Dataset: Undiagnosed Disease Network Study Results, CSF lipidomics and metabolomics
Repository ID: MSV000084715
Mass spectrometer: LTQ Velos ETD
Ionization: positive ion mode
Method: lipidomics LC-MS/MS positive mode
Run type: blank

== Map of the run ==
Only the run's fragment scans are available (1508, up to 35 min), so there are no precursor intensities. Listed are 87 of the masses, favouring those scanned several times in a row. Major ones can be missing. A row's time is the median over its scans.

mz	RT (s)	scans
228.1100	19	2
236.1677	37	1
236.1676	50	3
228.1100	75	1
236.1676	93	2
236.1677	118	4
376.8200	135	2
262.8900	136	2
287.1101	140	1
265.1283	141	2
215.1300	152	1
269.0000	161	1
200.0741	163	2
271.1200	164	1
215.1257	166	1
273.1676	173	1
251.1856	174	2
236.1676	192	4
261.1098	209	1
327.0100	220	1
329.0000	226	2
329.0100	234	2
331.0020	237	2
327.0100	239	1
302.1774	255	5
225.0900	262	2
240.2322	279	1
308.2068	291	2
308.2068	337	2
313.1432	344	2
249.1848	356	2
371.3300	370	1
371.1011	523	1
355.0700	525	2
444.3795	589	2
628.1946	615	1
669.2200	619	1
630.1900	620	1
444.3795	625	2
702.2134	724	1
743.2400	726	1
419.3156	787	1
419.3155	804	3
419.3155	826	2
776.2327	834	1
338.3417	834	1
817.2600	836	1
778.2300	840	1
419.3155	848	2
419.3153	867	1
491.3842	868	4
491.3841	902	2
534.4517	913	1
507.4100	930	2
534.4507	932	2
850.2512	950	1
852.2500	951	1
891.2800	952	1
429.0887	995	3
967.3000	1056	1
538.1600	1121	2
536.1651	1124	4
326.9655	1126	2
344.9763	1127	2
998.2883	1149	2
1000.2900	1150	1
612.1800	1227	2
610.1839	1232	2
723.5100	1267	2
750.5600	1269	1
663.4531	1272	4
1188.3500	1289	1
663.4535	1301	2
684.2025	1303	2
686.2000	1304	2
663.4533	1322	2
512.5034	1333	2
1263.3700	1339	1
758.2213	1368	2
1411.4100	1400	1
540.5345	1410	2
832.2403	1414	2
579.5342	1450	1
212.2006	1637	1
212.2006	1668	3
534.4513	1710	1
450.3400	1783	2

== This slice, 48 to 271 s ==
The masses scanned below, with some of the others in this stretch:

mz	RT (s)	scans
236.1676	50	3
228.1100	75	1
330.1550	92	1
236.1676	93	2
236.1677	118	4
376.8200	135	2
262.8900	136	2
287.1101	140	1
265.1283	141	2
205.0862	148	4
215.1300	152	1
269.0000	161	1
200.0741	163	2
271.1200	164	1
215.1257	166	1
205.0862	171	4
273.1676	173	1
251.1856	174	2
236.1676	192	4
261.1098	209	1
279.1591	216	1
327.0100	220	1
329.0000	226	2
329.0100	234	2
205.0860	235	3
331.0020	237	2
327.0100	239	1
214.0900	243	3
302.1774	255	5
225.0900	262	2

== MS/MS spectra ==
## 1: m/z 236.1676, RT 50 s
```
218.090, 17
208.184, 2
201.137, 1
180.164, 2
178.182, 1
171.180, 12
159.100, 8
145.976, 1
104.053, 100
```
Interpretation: Ranked ion formulas (unconfirmed): C11H26NO2S+ 0.11. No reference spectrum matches.

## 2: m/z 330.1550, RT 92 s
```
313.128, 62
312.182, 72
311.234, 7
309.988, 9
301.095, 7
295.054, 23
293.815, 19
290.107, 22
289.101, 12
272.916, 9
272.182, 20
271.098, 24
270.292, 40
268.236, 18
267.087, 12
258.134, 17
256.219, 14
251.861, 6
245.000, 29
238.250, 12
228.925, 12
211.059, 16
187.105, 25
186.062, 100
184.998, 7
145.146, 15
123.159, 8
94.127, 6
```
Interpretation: Neutral losses: NH3 to 313.128. Low-mass fragments fit 145.146 C6H17N4+. No confident formula. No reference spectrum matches.

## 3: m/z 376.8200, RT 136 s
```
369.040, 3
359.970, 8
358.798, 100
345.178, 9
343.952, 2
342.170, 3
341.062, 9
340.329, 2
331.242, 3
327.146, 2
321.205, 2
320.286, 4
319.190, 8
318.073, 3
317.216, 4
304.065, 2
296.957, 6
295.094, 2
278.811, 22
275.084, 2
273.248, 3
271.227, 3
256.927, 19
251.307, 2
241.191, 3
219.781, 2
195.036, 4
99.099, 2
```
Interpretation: Likely inorganic or metal-containing ion. A better scan would help confirm this.

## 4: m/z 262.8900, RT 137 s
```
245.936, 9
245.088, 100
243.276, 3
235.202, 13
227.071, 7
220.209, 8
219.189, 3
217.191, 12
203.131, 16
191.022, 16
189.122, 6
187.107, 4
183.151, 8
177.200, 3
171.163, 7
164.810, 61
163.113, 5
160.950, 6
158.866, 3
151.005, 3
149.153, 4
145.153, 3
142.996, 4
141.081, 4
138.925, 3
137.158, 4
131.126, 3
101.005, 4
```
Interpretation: Likely inorganic or metal-containing ion. A better scan would help confirm this.

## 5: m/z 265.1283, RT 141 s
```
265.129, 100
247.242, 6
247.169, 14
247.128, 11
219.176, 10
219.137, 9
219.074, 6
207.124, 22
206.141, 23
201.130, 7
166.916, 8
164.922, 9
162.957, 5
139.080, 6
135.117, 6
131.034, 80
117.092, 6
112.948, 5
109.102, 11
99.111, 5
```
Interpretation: Ion C11H21O7+, likely [M+H]+ of C11H20O7; structure open. Class: Carboxylic acids and derivatives. This ion alone may not settle the call.
Peak formulas, by exact mass: 109.102 C8H13+ (loss of C3H8O7) | 117.092 C6H13O2+ (loss of C5H8O5) | 131.034 C5H7O4+ (loss of C6H14O3) | 135.117 C10H15+ | 207.124 C9H19O5+ (loss of C2H2O2) | 265.129 C11H21O7+ precursor

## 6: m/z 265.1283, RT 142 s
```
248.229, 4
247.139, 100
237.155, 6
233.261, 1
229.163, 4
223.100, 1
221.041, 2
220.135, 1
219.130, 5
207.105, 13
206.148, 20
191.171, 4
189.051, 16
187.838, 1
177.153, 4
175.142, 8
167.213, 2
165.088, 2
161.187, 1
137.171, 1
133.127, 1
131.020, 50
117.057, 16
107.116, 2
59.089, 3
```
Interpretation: Composition C11H21O7+; not identified further. This ion alone may not settle the call. Much of the strong signal is not assigned to this ion.

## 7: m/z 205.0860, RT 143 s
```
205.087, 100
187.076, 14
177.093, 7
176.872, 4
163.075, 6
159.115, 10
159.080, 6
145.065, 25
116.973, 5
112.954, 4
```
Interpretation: Composition C12H13O3+; not identified further.
Peak formulas, by exact mass: 145.065 C10H9O+ (loss of C2H4O2) | 159.080 C11H11O+ (loss of CH2O2) | 163.075 C10H11O2+ (loss of C2H2O) | 177.093 C11H13O2+ (loss of CO) | 187.076 C12H11O2+ (loss of H2O) | 205.087 C12H13O3+ precursor
Ranked candidates for C12H12O3 [M+H]+: 3-(3-oxo-1,2-dihydroinden-5-yl)propanoic acid, O=C(O)CCc1ccc2c(c1)C(=O)CC2: 4% | 2-(6-methyl-3-oxo-1,2-dihydroinden-1-yl)acetic acid, Cc1ccc2c(c1)C(CC(=O)O)CC2=O: 4% | 2-(5-methyl-3-oxo-1,2-dihydroinden-1-yl)acetic acid, Cc1ccc2c(c1)C(=O)CC2CC(=O)O: 3% | none of these: 89%

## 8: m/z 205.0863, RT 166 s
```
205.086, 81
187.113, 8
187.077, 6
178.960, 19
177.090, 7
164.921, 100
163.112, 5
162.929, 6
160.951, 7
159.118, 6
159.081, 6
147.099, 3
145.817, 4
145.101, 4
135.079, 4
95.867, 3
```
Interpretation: Composition C12H13O3+; not identified further. A better scan would help confirm this.

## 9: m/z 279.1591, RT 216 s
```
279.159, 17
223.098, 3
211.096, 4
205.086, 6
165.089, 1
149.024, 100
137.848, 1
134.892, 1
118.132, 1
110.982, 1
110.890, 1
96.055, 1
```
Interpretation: Ion C16H23O4+, likely [M+H]+ of C16H22O4; structure open. Class: Benzene and substituted derivatives.
Peak formulas, by exact mass: 149.024 C8H5O3+ (loss of C8H18O) | 205.086 C12H13O3+ (loss of C4H10O) | 211.096 C11H15O4+ (loss of C5H8) | 279.159 C16H23O4+ precursor
Ranked candidates for C16H22O4 [M+H]+: Dibutyl phthalate, CCCCOC(=O)c1ccccc1C(=O)OCCCC: 25% | Dibutyl terephthalate, CCCCOC(=O)c1ccc(C(=O)OCCCC)cc1: 5% | Diisobutyl phthalate, CC(C)COC(=O)c1ccccc1C(=O)OCC(C)C: 4% | none of these: 66%

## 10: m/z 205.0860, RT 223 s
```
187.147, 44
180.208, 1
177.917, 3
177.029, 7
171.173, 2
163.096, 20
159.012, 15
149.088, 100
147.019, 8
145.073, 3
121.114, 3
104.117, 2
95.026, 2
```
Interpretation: Tentative composition C12H13O3+. A better scan would help confirm this. Much of the strong signal is not assigned to this ion.

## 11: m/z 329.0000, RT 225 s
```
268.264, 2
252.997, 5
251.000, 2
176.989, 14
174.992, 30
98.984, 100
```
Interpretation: Ion C10H14KN2O4S2+, likely [M+K]+ of C10H14N2O4S2; structure open. Class: Benzene and substituted derivatives.
Peak formulas, by exact mass: 98.984 C2H4KO2+ | 174.992 C6H4KN2O2+ (loss of C4H10O2S2) | 176.989 C6H6KN2S+ (loss of C4H8O4S)

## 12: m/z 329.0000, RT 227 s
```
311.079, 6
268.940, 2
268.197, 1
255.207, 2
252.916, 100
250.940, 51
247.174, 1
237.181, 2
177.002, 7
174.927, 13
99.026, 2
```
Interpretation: Composition C10H14KN2O4S2+; not identified further. A better scan would help confirm this. Much of the strong signal is not assigned to this ion.

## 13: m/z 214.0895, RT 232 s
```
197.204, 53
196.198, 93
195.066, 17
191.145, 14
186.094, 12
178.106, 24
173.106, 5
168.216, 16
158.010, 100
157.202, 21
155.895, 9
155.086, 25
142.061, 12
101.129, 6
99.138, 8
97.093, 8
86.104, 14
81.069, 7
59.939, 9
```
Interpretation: Neutral losses: CO to 186.094. No confident formula. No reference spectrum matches.

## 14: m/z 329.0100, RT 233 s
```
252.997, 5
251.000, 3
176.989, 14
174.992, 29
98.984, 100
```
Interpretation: Ranked ion formulas (unconfirmed): C16H7ClFN2O3+ 0.59. If right, neutral C16H6ClFN2O3, [M+H]+. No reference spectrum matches.

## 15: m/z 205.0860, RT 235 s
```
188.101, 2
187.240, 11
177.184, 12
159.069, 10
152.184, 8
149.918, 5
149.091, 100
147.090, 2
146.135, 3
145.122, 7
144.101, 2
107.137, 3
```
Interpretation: Tentative composition C12H13O3+. A better scan would help confirm this. Much of the strong signal is not assigned to this ion.

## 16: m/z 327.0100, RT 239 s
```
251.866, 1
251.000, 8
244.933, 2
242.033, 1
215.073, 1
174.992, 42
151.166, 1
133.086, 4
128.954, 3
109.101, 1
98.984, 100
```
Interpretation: Tentative composition C9H19Cl3O4P+.
Ranked candidates for C9H18Cl3O4P [M+H]+: Tris(2-chloropropyl) phosphate, CC(Cl)COP(=O)(OCC(C)Cl)OCC(C)Cl: 39% | Tris(1-chloro-2-propyl)phosphate, CC(CCl)OP(=O)(OC(C)CCl)OC(C)CCl: 17% | bis(1-chloropropan-2-yl) 2-chloropropyl phosphate, CC(Cl)COP(=O)(OC(C)CCl)OC(C)CCl: 6% | 1-chloropropan-2-yl bis(2-chloropropyl) phosphate, CC(Cl)COP(=O)(OCC(C)Cl)OC(C)CCl: 4% | Tris(3-chloropropyl) phosphate, O=P(OCCCCl)(OCCCCl)OCCCCl: 4% | none of these: 30%

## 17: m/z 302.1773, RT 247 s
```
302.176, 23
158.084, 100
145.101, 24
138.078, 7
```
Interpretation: Ion C16H21FN5+, likely [M+H]+ of C16H20FN5; structure open.
Peak formulas, by exact mass: 138.078 C5H8N5+ (loss of C11H13F) | 145.101 C11H13+ (loss of C5H8FN5) | 158.084 C5H9FN5+ (loss of C11H12) | 302.176 C16H21FN5+ precursor
Ranked candidates for C16H20FN5 [M+H]+: Indaziflam, Cc1ccc2c(c1)C(Nc1nc(N)nc(C(C)F)n1)C(C)C2: 31% | none of these: 69%

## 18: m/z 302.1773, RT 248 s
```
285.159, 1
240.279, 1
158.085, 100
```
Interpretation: [M+H]+ of C16H20FN5; best candidate, uncertain: Indaziflam, Cc1ccc2c(c1)C(Nc1nc(N)nc(C(C)F)n1)C(C)C2.
Peak formulas, by exact mass: 158.085 C5H9FN5+ (loss of C11H12)
Ranked candidates for C16H20FN5 [M+H]+: Indaziflam, Cc1ccc2c(c1)C(Nc1nc(N)nc(C(C)F)n1)C(C)C2: 52% | none of these: 48%

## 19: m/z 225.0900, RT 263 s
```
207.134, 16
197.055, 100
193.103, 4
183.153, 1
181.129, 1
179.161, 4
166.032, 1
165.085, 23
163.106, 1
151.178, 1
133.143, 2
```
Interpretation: Composition C15H13O2+; not identified further. A better scan would help confirm this. Much of the strong signal is not assigned to this ion.

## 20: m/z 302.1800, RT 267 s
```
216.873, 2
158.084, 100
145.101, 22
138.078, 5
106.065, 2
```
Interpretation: Ion C16H21FN5+, likely [M+H]+ of C16H20FN5; structure open.
Peak formulas, by exact mass: 138.078 C5H8N5+ (loss of C11H13F) | 145.101 C11H13+ (loss of C5H8FN5) | 158.084 C5H9FN5+ (loss of C11H12)
Ranked candidates for C16H20FN5 [M+H]+: Indaziflam, Cc1ccc2c(c1)C(Nc1nc(N)nc(C(C)F)n1)C(C)C2: 31% | none of these: 69%

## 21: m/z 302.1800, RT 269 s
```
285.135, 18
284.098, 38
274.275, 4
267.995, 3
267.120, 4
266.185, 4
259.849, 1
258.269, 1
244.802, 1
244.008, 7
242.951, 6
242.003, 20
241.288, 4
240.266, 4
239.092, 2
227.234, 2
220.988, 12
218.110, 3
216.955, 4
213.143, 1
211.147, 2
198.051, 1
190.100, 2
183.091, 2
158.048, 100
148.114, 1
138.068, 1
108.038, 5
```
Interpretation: Tentative composition C16H21FN5+. A better scan would help confirm this.
Peak formulas, by exact mass: 158.048 C7H4N5+ (loss of C9H17F)
Ranked candidates for C16H20FN5 [M+H]+: Indaziflam, Cc1ccc2c(c1)C(Nc1nc(N)nc(C(C)F)n1)C(C)C2: 20% | none of these: 80%

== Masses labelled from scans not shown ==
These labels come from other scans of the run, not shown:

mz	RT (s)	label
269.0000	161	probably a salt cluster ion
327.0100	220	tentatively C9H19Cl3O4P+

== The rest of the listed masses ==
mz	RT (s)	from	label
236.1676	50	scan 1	unknown
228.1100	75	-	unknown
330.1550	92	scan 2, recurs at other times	unknown (perhaps background, or a peak's tail)
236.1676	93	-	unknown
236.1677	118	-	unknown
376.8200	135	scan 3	probably an inorganic or metal-containing ion
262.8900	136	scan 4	probably an inorganic or metal-containing ion
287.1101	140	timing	probably [M+Na]+ of the molecule that gives 265.1283 (C11H20O7)
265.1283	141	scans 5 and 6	probably C11H20O7 [M+H]+
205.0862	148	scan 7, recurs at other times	C12H13O3+ (perhaps background, or a peak's tail)
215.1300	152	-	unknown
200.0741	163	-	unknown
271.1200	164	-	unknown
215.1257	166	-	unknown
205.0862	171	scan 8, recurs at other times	probably C12H13O3+ (perhaps background, or a peak's tail)
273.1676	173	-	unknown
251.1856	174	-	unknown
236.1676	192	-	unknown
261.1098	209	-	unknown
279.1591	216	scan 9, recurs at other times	probably C16H22O4 [M+H]+ (perhaps background, or a peak's tail)
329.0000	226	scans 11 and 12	probably C10H14N2O4S2 [M+K]+
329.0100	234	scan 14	unknown
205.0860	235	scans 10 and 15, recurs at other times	tentatively C12H13O3+ (the spectrum may be mixed) (perhaps background, or a peak's tail)
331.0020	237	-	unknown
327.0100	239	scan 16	tentatively C9H19Cl3O4P+
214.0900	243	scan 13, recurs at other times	unknown (perhaps background, or a peak's tail)
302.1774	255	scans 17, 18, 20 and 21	tentatively Indaziflam, C16H20FN5 [M+H]+
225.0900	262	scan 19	probably C15H13O2+ (the spectrum may be mixed)

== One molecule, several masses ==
- At 141 s, 2 masses probably come from one molecule, C11H20O7: 265.1283 [M+H]+ and 287.1101 [M+Na]+.